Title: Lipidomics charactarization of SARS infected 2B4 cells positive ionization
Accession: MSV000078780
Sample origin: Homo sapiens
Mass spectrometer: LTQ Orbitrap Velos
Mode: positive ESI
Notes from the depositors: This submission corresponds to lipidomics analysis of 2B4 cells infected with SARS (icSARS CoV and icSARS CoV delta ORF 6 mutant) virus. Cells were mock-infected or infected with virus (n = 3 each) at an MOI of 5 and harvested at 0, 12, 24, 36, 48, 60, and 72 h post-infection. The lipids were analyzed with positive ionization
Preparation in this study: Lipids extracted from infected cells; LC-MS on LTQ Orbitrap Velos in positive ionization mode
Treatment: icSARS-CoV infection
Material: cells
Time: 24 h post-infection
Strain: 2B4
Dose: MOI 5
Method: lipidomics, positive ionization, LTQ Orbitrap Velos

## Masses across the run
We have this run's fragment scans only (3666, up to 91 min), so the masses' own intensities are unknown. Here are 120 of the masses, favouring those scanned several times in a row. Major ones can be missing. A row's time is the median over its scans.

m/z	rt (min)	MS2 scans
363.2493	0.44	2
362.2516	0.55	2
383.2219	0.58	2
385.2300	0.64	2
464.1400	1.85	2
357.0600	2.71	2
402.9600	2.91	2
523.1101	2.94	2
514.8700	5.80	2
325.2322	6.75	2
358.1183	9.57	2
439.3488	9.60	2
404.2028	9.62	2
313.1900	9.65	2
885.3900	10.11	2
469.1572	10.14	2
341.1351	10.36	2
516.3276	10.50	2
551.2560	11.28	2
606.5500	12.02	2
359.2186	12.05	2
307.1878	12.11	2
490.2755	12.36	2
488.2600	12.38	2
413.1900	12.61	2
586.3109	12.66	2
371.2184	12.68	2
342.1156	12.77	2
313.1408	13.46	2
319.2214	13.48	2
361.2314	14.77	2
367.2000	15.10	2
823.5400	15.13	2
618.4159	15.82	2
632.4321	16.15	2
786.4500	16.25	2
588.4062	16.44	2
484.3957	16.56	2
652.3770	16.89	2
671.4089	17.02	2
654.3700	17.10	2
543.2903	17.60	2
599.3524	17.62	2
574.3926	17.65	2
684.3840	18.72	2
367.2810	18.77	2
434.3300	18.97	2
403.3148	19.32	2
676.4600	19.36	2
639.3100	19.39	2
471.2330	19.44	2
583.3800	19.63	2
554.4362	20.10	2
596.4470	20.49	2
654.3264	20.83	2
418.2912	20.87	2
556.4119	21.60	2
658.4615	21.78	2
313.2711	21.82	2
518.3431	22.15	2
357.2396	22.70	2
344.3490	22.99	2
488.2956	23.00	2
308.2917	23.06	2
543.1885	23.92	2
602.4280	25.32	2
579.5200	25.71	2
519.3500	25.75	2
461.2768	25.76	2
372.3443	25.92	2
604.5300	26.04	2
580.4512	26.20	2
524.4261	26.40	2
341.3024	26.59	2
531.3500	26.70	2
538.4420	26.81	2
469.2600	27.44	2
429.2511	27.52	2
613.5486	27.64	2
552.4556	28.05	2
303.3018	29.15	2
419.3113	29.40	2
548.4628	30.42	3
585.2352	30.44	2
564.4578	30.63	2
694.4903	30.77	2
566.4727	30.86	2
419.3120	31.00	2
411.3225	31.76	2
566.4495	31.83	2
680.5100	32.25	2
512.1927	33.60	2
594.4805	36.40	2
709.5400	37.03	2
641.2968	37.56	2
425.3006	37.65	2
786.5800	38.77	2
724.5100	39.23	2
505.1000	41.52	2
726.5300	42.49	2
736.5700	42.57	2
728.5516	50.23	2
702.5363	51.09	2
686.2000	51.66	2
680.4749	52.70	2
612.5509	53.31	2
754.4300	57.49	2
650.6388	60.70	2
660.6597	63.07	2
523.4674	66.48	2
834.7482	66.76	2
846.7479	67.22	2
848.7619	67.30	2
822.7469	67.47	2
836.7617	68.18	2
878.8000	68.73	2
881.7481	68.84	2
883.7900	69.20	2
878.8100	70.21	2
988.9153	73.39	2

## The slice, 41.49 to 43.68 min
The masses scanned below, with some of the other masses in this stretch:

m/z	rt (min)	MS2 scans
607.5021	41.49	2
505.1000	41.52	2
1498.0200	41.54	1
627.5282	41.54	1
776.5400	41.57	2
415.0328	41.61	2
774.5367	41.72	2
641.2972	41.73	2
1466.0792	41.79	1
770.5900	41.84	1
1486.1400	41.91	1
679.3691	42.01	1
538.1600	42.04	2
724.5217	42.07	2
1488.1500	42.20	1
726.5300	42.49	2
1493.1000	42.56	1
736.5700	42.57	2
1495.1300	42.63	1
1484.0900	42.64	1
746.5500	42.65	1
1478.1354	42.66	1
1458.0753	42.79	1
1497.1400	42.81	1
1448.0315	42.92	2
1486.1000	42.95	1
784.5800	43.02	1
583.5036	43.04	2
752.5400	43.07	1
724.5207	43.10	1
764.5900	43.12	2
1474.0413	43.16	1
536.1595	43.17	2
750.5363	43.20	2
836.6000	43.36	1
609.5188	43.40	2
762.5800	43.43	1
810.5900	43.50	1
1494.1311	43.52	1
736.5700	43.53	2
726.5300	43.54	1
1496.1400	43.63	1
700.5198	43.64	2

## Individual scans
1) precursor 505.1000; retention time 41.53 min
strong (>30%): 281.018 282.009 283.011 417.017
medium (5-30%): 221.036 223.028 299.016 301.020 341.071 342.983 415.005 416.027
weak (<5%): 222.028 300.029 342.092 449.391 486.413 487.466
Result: Likely siloxane background ion. A better scan would help confirm this.

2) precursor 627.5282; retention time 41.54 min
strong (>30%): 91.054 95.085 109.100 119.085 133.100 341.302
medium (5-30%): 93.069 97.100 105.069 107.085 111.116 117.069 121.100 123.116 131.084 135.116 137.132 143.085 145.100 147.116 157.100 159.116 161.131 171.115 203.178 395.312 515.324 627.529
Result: Likely formula C41H72O5 ([M+H-H2O]+, ion C41H71O4+).
Peak assignments:
- 91.054 C7H7+
- 93.069 C7H9+
- 95.085 C7H11+
- 97.100 C7H13+
- 105.069 C8H9+
- 107.085 C8H11+
- 109.100 C8H13+
- 111.116 C8H15+
- 117.069 C9H9+
- 119.085 C9H11+
- 121.100 C9H13+
- 123.116 C9H15+
- 131.084 C10H11+
- 133.100 C10H13+
- 135.116 C10H15+
- 137.132 C10H17+
- 143.085 C11H11+
- 145.100 C11H13+
- 147.116 C11H15+
- 157.100 C12H13+
- 159.116 C12H15+
- 161.131 C12H17+
- 171.115 C13H15+
- 203.178 C15H23+
- 341.302 C21H41O3+
- 395.312 C24H43O4+
- 627.529 precursor

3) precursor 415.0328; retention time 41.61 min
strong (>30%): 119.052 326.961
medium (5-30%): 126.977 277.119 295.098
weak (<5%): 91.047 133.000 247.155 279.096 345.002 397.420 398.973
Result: Formula candidates: C16H16ClN2O7S+, score 0.13.

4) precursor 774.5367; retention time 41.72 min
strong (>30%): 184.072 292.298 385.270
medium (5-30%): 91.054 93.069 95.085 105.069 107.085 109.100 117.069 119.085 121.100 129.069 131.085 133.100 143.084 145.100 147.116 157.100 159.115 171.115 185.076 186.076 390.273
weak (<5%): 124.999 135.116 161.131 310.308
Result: Ion formula C45H77NO7P+; adduct and structure open.
Peak assignments:
- 91.054 C7H7+
- 93.069 C7H9+
- 95.085 C7H11+
- 105.069 C8H9+
- 107.085 C8H11+
- 109.100 C8H13+
- 117.069 C9H9+
- 119.085 C9H11+
- 121.100 C9H13+
- 129.069 C10H9+
- 131.085 C10H11+
- 133.100 C10H13+
- 143.084 C11H11+
- 145.100 C11H13+
- 147.116 C11H15+
- 157.100 C12H13+
- 159.115 C12H15+
- 171.115 C13H15+
- 184.072 C5H15NO4P+
- 292.298 C20H38N+
- 310.308 C20H40NO+
- 385.270 C25H37O3+
- 390.273 C20H41NO4P+

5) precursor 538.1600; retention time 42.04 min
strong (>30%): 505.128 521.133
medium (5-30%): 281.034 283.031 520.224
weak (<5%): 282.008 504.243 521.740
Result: Neutral losses: NH3 to 521.133. Formula candidates: C27H28N3O7S+, score 0.49; C21H27F3N3O10+, score 0.15.

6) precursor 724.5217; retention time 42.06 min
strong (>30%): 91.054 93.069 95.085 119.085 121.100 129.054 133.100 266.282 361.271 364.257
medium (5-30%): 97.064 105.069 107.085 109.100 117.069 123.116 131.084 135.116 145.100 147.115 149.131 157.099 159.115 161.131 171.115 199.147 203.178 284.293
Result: Ion formula C41H75NO7P+; adduct and structure open. Class: Glycerophospholipids.
Peak assignments:
- 91.054 C7H7+
- 93.069 C7H9+
- 95.085 C7H11+
- 97.064 C6H9O+
- 105.069 C8H9+
- 107.085 C8H11+
- 109.100 C8H13+
- 117.069 C9H9+
- 119.085 C9H11+
- 121.100 C9H13+
- 123.116 C9H15+
- 129.054 C6H9O3+
- 131.084 C10H11+
- 133.100 C10H13+
- 135.116 C10H15+
- 145.100 C11H13+
- 147.115 C11H15+
- 149.131 C11H17+
- 157.099 C12H13+
- 159.115 C12H15+
- 161.131 C12H17+
- 171.115 C13H15+
- 199.147 C15H19+
- 203.178 C15H23+
- 266.282 C18H36N+
- 284.293 C18H38NO+
- 361.271 C23H37O3+
- 364.257 C18H39NO4P+

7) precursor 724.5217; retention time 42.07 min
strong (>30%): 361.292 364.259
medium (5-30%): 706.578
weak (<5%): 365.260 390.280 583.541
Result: Best ion formula, uncertain: C41H75NO7P+.

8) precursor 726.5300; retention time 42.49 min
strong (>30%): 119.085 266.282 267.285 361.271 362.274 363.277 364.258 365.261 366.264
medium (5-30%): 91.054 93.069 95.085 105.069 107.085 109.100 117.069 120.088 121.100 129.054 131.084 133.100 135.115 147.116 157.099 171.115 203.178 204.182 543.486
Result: Small ions: 171.115 C13H15+, 157.099 C12H13+, 147.116 C11H15+, 135.115 C10H15+, 133.100 C10H13+, 131.084 C10H11+, 129.054 C6H9O3+, 121.100 C9H13+, 119.085 C9H11+, 117.069 C9H9+, 109.100 C8H13+, 107.085 C8H11+, 105.069 C8H9+, 95.085 C7H11+, 93.069 C7H9+, 91.054 C7H7+.

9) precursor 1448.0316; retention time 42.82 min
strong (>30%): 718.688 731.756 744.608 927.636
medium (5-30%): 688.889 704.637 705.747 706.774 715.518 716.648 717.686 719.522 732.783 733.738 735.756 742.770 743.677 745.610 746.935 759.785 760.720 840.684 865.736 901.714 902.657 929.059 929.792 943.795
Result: Best ion formula, uncertain: C82H149N2O14P2+. This ion alone may not settle the call. Some main peaks are unassigned, so the spectrum may be mixed.

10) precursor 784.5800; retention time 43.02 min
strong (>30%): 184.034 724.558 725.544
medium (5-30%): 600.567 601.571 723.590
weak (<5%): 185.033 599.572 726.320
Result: Likely formula C44H82NO8P ([M+H]+, ion C44H83NO8P+). A better scan would help confirm this.
Peak assignments:
- 600.567 C40H74NO2+ loss of C4H9O6P
- 724.558 C42H79NO6P+ loss of C2H4O2
- 725.544 C42H78O7P+ loss of C2H5NO

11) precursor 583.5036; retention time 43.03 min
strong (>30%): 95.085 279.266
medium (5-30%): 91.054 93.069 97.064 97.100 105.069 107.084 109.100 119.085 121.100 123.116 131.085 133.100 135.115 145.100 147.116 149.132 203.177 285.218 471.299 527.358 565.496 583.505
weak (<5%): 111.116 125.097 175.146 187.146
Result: Ion C39H67O3+; neutral C39H66O3, RDBE 7; structure open.
Peak assignments:
- 91.054 C7H7+
- 93.069 C7H9+
- 95.085 C7H11+
- 97.064 C6H9O+
- 97.100 C7H13+
- 105.069 C8H9+
- 107.084 C8H11+
- 109.100 C8H13+
- 111.116 C8H15+
- 119.085 C9H11+
- 121.100 C9H13+
- 123.116 C9H15+
- 131.085 C10H11+
- 133.100 C10H13+
- 135.115 C10H15+
- 145.100 C11H13+
- 147.116 C11H15+
- 149.132 C11H17+
- 175.146 C13H19+
- 187.146 C14H19+
- 279.266 C19H35O+
- 285.218 C20H29O+
- 583.505 precursor

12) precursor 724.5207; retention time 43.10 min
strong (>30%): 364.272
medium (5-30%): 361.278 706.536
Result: Best ion formula, uncertain: C41H75NO7P+. Class: Glycerophospholipids.

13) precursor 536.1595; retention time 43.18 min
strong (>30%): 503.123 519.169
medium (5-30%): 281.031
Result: Likely siloxane background ion. A better scan would help confirm this.

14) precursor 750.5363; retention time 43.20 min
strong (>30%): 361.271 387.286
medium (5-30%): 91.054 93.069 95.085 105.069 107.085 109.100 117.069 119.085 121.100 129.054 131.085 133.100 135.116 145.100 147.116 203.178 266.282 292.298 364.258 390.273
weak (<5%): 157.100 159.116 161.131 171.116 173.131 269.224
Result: Ion formula C43H77NO7P+; adduct and structure open.
Peak assignments:
- 91.054 C7H7+
- 93.069 C7H9+
- 95.085 C7H11+
- 105.069 C8H9+
- 107.085 C8H11+
- 109.100 C8H13+
- 117.069 C9H9+
- 119.085 C9H11+
- 121.100 C9H13+
- 129.054 C6H9O3+
- 131.085 C10H11+
- 133.100 C10H13+
- 135.116 C10H15+
- 145.100 C11H13+
- 147.116 C11H15+
- 161.131 C12H17+
- 171.116 C13H15+
- 203.178 C15H23+
- 266.282 C18H36N+
- 269.224 C20H29+
- 292.298 C20H38N+
- 361.271 C23H37O3+
- 364.258 C18H39NO4P+
- 387.286 C25H39O3+
- 390.273 C20H41NO4P+

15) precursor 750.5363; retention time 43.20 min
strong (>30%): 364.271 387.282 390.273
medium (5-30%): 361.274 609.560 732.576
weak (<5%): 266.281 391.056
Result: Best ion formula, uncertain: C43H77NO7P+.
Peak assignments:
- 361.274 C26H35N+•
- 390.273 C20H41NO4P+

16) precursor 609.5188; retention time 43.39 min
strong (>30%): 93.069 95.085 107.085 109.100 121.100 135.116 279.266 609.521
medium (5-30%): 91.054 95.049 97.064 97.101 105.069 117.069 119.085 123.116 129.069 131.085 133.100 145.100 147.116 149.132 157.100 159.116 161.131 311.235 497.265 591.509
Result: Formula C41H68O3 ([M+H]+), rings plus double bonds: 8. No structure assigned.
Peak assignments:
- 91.054 C7H7+
- 93.069 C7H9+
- 95.049 C6H7O+
- 95.085 C7H11+
- 97.064 C6H9O+
- 97.101 C7H13+
- 105.069 C8H9+
- 107.085 C8H11+
- 109.100 C8H13+
- 117.069 C9H9+
- 119.085 C9H11+
- 121.100 C9H13+
- 123.116 C9H15+
- 129.069 C10H9+
- 131.085 C10H11+
- 133.100 C10H13+
- 135.116 C10H15+
- 145.100 C11H13+
- 147.116 C11H15+
- 149.132 C11H17+
- 157.100 C12H13+
- 159.116 C12H15+
- 161.131 C12H17+
- 279.266 C19H35O+
- 311.235 C22H31O+
- 591.509 C41H67O2+ loss of H2O
- 609.521 precursor

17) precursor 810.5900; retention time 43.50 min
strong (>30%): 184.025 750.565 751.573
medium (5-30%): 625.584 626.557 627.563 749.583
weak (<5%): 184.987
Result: Best ion formula, uncertain: C46H85NO8P+. A better scan would help confirm this. Some main peaks are unassigned, so the spectrum may be mixed.

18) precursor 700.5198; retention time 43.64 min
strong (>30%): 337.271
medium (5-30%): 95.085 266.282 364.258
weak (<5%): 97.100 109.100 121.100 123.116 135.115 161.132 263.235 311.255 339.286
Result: Ion formula C39H75NO7P+; adduct and structure open.
Peak assignments:
- 95.085 C7H11+
- 109.100 C8H13+
- 266.282 C18H36N+
- 337.271 C21H37O3+
- 364.258 C18H39NO4P+

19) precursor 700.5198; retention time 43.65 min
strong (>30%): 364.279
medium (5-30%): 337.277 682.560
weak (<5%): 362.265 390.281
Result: Ion formula C39H75NO7P+; adduct and structure open. A better scan would help confirm this.

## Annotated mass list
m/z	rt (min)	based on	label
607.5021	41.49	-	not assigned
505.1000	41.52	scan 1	probably a siloxane background ion
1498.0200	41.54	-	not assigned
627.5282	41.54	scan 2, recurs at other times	probably C41H72O5 [M+H-H2O]+ (perhaps background, or a peak's tail)
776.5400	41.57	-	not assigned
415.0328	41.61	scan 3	not assigned
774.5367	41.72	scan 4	C45H77NO7P+
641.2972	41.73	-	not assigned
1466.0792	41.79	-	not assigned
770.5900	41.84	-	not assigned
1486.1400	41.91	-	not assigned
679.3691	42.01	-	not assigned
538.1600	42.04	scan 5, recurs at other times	not assigned (perhaps background, or a peak's tail)
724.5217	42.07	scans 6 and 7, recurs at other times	C41H75NO7P+ (perhaps background, or a peak's tail)
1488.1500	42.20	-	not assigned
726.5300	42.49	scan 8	not assigned
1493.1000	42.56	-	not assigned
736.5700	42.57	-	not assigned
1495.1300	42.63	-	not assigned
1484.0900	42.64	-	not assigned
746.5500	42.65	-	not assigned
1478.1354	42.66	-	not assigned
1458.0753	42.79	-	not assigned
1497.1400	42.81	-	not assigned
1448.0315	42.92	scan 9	tentatively C82H149N2O14P2+ (the spectrum may be mixed)
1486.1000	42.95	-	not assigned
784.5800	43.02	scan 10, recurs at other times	probably C44H82NO8P [M+H]+ (perhaps background, or a peak's tail)
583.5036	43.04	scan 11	C39H67O3+
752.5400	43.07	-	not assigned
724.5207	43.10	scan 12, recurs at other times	tentatively C41H75NO7P+ (perhaps background, or a peak's tail)
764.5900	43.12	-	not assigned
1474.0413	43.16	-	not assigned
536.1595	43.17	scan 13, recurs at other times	probably a siloxane background ion (perhaps background, or a peak's tail)
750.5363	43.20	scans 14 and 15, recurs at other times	C43H77NO7P+ (perhaps background, or a peak's tail)
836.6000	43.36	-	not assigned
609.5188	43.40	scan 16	probably C41H68O3 [M+H]+
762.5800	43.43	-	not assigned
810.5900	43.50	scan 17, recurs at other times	tentatively C46H85NO8P+ (the spectrum may be mixed) (perhaps background, or a peak's tail)
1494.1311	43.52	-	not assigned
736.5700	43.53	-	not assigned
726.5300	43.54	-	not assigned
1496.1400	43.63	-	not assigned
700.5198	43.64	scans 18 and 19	C39H75NO7P+